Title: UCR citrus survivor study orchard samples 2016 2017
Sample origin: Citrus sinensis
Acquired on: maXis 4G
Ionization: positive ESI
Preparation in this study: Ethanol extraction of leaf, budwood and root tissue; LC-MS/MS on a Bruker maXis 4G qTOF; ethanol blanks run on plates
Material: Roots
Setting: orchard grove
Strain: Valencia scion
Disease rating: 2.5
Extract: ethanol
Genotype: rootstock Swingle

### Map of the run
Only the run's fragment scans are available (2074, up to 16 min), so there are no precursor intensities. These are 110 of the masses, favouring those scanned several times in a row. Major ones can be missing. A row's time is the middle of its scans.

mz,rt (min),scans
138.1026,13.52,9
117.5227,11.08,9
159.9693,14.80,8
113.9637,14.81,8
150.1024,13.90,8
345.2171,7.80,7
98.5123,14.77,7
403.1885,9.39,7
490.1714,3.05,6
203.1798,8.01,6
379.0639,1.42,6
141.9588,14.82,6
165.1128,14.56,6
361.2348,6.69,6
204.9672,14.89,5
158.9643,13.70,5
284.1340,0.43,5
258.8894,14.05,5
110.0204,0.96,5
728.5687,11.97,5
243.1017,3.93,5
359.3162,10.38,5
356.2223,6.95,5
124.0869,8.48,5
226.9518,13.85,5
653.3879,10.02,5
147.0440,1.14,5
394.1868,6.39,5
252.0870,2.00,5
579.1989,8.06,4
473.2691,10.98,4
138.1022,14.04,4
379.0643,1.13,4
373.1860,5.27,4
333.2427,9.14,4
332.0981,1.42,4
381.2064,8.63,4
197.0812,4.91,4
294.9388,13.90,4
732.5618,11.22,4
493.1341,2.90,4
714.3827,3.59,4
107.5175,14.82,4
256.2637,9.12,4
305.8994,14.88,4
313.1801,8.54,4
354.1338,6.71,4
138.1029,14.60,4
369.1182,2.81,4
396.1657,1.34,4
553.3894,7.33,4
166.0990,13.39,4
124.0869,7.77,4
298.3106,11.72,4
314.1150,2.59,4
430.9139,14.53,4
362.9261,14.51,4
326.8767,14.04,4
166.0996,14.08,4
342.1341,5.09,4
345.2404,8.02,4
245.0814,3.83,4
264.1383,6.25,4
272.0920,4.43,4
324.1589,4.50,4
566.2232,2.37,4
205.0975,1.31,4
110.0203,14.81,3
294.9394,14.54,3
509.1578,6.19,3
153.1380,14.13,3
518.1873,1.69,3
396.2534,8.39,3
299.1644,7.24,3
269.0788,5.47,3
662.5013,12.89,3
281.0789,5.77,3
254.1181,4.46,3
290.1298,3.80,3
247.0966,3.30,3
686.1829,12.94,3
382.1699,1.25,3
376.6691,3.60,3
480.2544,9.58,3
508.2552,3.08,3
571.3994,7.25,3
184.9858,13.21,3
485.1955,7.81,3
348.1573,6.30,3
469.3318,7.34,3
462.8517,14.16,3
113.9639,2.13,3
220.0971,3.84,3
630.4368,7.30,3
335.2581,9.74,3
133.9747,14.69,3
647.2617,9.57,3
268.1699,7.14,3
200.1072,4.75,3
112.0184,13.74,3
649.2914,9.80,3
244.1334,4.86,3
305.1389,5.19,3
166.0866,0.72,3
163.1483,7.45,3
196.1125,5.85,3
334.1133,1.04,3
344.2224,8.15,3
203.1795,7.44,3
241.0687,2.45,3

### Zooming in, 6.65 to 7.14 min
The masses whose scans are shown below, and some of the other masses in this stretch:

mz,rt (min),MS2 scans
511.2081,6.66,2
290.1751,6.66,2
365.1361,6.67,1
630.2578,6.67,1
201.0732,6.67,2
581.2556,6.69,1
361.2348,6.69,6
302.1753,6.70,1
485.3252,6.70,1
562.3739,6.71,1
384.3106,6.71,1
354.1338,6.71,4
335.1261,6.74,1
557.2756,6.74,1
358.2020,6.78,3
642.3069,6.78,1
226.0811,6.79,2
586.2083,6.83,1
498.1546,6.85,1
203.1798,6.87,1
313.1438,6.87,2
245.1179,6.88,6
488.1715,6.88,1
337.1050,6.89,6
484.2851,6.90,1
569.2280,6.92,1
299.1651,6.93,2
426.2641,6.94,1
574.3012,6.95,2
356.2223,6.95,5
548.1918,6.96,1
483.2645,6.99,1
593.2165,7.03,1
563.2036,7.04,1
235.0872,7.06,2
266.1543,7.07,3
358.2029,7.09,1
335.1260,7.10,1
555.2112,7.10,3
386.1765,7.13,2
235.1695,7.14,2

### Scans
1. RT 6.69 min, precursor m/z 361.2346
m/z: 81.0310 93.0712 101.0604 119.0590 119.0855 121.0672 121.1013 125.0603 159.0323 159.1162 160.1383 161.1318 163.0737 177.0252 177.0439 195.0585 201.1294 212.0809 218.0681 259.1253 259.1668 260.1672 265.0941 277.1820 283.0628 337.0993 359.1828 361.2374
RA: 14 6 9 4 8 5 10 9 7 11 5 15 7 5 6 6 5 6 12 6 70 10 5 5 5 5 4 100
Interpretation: Best ion formula, uncertain: C20H34NaO4+. Estimated probability 0.62.
Peak formulas, by exact mass: 361.2374 C20H34NaO4+ (precursor); 277.1820 C17H25O3+; 259.1668 C15H24NaO2+ loss of C5H10O2; 163.0737 C8H12NaO2+ loss of C12H22O2; 159.1162 C12H15+; 125.0603 C7H9O2+; 121.1013 C9H13+; 119.0855 C9H11+; 101.0604 C5H9O2+; 93.0712 C7H9+; 81.0310 C3H6NaO+

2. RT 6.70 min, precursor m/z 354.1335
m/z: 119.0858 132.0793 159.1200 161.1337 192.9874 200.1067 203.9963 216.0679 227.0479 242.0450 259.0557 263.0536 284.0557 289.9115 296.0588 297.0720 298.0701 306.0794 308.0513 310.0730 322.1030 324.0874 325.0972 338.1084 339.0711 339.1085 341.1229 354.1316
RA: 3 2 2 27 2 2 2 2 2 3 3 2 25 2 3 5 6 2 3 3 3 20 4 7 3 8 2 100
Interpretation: Best ion formula, uncertain: C20H20NO5+. Estimated probability 0.87.
Peak formulas, by exact mass: 354.1316 C20H20NO5+ (precursor); 324.0874 C18H14NO5+ loss of C2H6; 310.0730 C17H12NO5+ loss of C3H8; 298.0701 C16H12NO5+ loss of C4H8; 284.0557 C15H10NO5+ loss of C5H10; 242.0450 C13H8NO4+ loss of C7H12O; 200.1067 C13H14NO+ loss of C7H6O4; 119.0858 C9H11+

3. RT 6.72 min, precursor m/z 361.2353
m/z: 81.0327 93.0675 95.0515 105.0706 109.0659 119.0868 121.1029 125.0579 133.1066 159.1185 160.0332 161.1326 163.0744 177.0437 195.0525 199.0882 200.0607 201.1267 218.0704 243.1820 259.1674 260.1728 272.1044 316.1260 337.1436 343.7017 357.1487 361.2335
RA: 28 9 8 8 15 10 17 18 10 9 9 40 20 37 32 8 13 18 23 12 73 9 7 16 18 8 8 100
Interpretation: Best ion formula, uncertain: C20H34NaO4+. Estimated probability 0.54.
Peak formulas, by exact mass: 361.2335 C20H34NaO4+ (precursor); 201.1267 C12H18NaO+ loss of C8H16O3; 161.1326 C12H17+; 159.1185 C12H15+; 125.0579 C5H10NaO2+; 119.0868 C9H11+; 109.0659 C7H9O+; 105.0706 C8H9+; 81.0327 C5H5O+

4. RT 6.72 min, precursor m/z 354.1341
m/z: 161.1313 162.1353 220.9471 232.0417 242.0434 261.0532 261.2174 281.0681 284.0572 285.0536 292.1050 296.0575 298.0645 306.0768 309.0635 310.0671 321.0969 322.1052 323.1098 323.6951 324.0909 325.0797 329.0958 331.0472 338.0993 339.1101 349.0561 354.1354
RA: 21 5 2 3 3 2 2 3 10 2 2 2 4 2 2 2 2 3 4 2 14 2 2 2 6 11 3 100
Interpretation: Best ion formula, uncertain: C20H20NO5+.

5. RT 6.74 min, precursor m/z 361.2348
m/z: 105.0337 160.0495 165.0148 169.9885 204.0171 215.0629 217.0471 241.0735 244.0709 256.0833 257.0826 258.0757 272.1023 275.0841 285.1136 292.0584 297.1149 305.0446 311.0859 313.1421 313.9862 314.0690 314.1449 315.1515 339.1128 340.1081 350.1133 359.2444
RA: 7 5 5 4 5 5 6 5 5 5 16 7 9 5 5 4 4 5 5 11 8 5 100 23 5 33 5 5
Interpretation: Ion formula C20H34NaO4+; adduct and structure open. This scan alone may not settle the call. Much of the strong signal is not assigned to this ion.

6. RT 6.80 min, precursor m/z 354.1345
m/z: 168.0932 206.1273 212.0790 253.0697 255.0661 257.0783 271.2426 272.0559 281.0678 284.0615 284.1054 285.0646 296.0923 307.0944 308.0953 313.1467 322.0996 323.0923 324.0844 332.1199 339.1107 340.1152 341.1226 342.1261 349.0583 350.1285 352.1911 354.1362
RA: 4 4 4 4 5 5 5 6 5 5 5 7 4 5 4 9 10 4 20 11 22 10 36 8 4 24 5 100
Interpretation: Best ion formula, uncertain: C20H20NO5+.

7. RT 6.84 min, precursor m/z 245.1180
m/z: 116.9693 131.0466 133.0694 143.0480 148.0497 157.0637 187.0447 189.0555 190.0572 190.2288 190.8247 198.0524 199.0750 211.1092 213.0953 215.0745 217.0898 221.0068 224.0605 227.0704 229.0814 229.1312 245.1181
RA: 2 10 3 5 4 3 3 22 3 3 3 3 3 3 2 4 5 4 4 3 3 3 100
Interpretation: [M+H]+ of C15H16O3; a weak lead is Osthole, COc1ccc2ccc(=O)oc2c1CC=C(C)C or something close to it.

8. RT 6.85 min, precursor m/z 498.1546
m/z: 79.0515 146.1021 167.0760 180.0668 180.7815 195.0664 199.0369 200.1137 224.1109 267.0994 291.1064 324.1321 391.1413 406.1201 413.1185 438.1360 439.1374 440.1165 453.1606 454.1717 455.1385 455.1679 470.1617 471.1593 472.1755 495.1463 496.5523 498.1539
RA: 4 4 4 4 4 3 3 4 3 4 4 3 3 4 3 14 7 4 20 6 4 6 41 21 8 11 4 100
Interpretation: Precursor loses CO to 470.1617, C2H4O2 to 438.1360.

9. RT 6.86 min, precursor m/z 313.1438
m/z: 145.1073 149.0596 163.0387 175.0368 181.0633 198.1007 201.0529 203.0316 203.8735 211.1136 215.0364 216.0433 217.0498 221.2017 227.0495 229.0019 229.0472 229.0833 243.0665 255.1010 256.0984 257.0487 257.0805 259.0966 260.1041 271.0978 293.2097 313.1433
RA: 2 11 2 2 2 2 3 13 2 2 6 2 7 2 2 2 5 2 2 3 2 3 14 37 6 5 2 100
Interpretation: C19H21O4+; most likely C19H20O4 as [M+H]+. No structure assigned. Estimated probability 0.84.
Peak formulas, by exact mass: 313.1433 C19H21O4+ (precursor); 271.0978 C16H15O4+ loss of C3H6; 259.0966 C15H15O4+ loss of C4H6; 257.0805 C15H13O4+ loss of C4H8; 255.1010 C16H15O3+ loss of C3H6O; 243.0665 C14H11O4+ loss of C5H10; 217.0498 C12H9O4+ loss of C7H12; 211.1136 C15H15O+ loss of C4H6O3; 163.0387 C9H7O3+ loss of C10H14O; 149.0596 C9H9O2+ loss of C10H12O2

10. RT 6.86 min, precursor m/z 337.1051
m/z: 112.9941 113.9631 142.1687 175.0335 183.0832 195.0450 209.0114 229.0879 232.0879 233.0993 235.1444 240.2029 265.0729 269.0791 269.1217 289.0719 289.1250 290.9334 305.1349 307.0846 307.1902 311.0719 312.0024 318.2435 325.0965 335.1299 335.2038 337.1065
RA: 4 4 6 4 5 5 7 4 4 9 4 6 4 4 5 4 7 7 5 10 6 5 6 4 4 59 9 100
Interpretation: Best ion formula, uncertain: C18H18NaO5+. Another ion of the same compound would help confirm this.

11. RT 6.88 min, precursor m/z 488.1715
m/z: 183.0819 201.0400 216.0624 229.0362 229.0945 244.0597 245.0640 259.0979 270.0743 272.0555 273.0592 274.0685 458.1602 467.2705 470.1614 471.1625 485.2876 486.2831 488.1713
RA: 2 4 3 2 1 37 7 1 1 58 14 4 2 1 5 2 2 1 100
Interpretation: Tentative formulas, best first: C25H30NO7S+ 0.24; C21H31NO10P+ 0.10.

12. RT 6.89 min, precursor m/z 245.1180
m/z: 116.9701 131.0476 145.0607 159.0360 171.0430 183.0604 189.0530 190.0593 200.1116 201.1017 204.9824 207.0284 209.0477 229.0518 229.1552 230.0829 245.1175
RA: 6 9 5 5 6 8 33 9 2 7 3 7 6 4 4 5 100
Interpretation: C15H17O3+; most likely C15H16O3 as [M+H]+. No structure assigned.

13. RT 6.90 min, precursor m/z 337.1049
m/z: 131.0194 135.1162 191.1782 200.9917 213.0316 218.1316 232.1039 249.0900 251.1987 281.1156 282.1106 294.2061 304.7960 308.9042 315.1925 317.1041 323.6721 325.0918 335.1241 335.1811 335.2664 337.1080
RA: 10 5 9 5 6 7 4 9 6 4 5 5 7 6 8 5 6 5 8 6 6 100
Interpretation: Ion formula C18H18NaO5+; adduct and structure open. Another ion of the same compound would help confirm this.

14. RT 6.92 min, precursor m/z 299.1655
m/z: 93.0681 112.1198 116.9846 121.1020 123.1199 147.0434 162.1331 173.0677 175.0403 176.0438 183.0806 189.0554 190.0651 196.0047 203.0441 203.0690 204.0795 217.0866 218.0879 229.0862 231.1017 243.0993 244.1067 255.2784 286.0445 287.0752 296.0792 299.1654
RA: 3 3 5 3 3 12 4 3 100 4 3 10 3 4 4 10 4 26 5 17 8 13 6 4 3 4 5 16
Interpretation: C19H23O3+; most likely C19H22O3 as [M+H]+. No structure assigned. Estimated probability 0.87.
Peak formulas, by exact mass: 299.1654 C19H23O3+ (precursor); 231.1017 C14H15O3+ loss of C5H8; 229.0862 C14H13O3+ loss of C5H10; 217.0866 C13H13O3+ loss of C6H10; 203.0690 C12H11O3+ loss of C7H12; 189.0554 C11H9O3+ loss of C8H14; 175.0403 C10H7O3+ loss of C9H16; 147.0434 C9H7O2+ loss of C10H16O
Candidates for C19H22O3 [M+H]+, with the chance of each: ostruthin, CC(C)=CCCC(C)=CCc1cc2ccc(=O)oc2cc1O 27%; 8-geranylumbelliferone, CC(C)=CCCC(C)=CCc1c(O)ccc2ccc(=O)oc12 20%; something else 53%

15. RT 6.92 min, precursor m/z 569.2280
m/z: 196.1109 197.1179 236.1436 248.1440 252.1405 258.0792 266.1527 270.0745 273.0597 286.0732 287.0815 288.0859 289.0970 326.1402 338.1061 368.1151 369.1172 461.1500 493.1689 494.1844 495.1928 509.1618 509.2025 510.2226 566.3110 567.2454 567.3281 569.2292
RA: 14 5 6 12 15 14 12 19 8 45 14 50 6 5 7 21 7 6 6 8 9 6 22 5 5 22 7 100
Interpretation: Best ion formula, uncertain: C33H33N2O7+. Estimated probability 0.79.
Peak formulas, by exact mass: 569.2292 C33H33N2O7+ (precursor); 509.1618 C31H25O7+ loss of C2H8N2; 495.1928 C30H27N2O5+ loss of C3H6O2; 493.1689 C31H25O6+ loss of C2H8N2O; 368.1151 C20H18NO6+; 326.1402 C19H20NO4+; 289.0970 C18H13N2O2+; 288.0859 C15H14NO5+; 287.0815 C18H11N2O2+; 286.0732 C15H12NO5+; 266.1527 C18H20NO+; 252.1405 C17H18NO+; 248.1440 C18H18N+; 236.1436 C17H18N+; 197.1179 C11H17O3+; 196.1109 C14H14N+

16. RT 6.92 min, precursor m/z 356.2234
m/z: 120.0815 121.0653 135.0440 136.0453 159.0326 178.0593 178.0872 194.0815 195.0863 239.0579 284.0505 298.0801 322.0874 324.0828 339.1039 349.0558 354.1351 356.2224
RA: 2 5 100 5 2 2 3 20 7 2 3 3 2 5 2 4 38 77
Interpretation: Best ion formula, uncertain: C22H30NO3+. Estimated probability 0.63.
Peak formulas, by exact mass: 356.2224 C22H30NO3+ (precursor); 194.0815 C10H12NO3+ loss of C12H18; 135.0440 C8H7O2+; 121.0653 C8H9O+

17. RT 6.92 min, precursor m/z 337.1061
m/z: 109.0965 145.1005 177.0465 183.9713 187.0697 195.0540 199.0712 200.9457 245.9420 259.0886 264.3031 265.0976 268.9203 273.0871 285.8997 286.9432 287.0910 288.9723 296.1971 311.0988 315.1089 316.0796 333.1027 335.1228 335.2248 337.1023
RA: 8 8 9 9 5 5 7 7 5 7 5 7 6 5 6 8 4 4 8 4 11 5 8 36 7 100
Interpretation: Best ion formula, uncertain: C18H18NaO5+. Another ion of the same compound would help confirm this.

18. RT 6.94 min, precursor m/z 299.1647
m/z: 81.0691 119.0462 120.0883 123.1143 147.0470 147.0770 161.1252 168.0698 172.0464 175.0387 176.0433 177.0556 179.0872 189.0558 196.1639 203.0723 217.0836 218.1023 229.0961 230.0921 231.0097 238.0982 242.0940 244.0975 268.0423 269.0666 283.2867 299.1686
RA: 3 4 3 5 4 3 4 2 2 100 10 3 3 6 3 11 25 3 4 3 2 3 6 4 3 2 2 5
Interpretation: C19H23O3+; most likely C19H22O3 as [M+H]+. No structure assigned. This scan alone may not settle the call. Estimated probability 0.74.
Peak formulas, by exact mass: 203.0723 C12H11O3+ loss of C7H12; 189.0558 C11H9O3+ loss of C8H14; 175.0387 C10H7O3+ loss of C9H16

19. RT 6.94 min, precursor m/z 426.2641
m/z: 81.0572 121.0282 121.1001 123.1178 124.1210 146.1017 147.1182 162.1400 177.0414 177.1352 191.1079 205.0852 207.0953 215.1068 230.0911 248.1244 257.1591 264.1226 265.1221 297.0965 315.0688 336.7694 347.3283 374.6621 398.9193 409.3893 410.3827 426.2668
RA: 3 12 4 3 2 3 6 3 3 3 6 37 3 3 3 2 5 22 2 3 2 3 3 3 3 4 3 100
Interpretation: Small ions: 147.1182 C11H15+, 123.1178 C9H15+.

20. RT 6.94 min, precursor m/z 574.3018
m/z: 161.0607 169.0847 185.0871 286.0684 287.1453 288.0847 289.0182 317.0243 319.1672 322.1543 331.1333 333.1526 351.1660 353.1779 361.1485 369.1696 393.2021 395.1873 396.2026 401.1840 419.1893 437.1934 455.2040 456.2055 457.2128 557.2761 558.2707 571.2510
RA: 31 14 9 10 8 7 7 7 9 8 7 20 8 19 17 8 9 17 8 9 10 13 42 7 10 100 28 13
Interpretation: Precursor loses NH3 to 557.2761.

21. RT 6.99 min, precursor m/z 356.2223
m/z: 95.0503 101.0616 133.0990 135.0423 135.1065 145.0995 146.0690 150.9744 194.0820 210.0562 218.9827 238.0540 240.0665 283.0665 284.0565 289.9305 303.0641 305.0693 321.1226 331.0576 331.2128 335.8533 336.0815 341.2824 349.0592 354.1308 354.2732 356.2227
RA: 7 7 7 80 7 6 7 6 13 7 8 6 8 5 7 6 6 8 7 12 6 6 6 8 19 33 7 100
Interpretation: Best ion formula, uncertain: C22H30NO3+. This scan alone may not settle the call.

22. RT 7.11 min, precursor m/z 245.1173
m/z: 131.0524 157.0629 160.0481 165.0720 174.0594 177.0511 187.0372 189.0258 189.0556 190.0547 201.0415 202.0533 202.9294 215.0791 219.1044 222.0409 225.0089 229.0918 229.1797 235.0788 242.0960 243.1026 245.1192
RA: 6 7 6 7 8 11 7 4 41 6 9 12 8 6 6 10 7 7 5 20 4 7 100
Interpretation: [M+H]+ of C15H16O3; a weak lead is Osthole, COc1ccc2ccc(=O)oc2c1CC=C(C)C or something close to it.

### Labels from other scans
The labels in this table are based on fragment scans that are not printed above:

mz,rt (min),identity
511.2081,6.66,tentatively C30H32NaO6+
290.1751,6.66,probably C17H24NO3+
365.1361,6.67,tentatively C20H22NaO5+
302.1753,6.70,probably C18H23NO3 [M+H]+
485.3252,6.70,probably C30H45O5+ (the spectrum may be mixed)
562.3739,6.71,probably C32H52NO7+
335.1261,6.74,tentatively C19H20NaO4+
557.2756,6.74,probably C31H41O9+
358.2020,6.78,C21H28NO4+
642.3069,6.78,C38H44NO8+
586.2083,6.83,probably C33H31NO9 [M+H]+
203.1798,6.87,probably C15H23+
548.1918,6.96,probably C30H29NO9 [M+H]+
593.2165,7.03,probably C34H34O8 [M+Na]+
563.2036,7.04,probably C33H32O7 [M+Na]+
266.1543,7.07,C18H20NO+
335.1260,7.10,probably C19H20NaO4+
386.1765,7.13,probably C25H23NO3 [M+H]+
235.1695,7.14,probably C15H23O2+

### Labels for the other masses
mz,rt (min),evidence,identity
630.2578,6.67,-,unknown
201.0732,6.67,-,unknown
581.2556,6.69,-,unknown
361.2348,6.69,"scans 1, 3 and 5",tentatively C20H34NaO4+
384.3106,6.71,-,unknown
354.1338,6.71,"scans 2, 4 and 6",tentatively C20H20NO5+
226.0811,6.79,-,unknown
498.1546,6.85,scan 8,unknown
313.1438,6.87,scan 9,probably C19H20O4 [M+H]+
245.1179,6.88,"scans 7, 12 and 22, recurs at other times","tentatively Osthole or an isomer, C15H16O3 [M+H]+ (perhaps background, or a peak's tail)"
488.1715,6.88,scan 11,unknown
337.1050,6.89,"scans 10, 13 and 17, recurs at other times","tentatively C18H18NaO5+ (perhaps background, or a peak's tail)"
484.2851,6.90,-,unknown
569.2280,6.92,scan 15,tentatively C33H33N2O7+
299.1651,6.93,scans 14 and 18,probably C19H22O3 [M+H]+
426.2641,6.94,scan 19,unknown
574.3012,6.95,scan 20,unknown
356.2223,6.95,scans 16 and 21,tentatively C22H30NO3+
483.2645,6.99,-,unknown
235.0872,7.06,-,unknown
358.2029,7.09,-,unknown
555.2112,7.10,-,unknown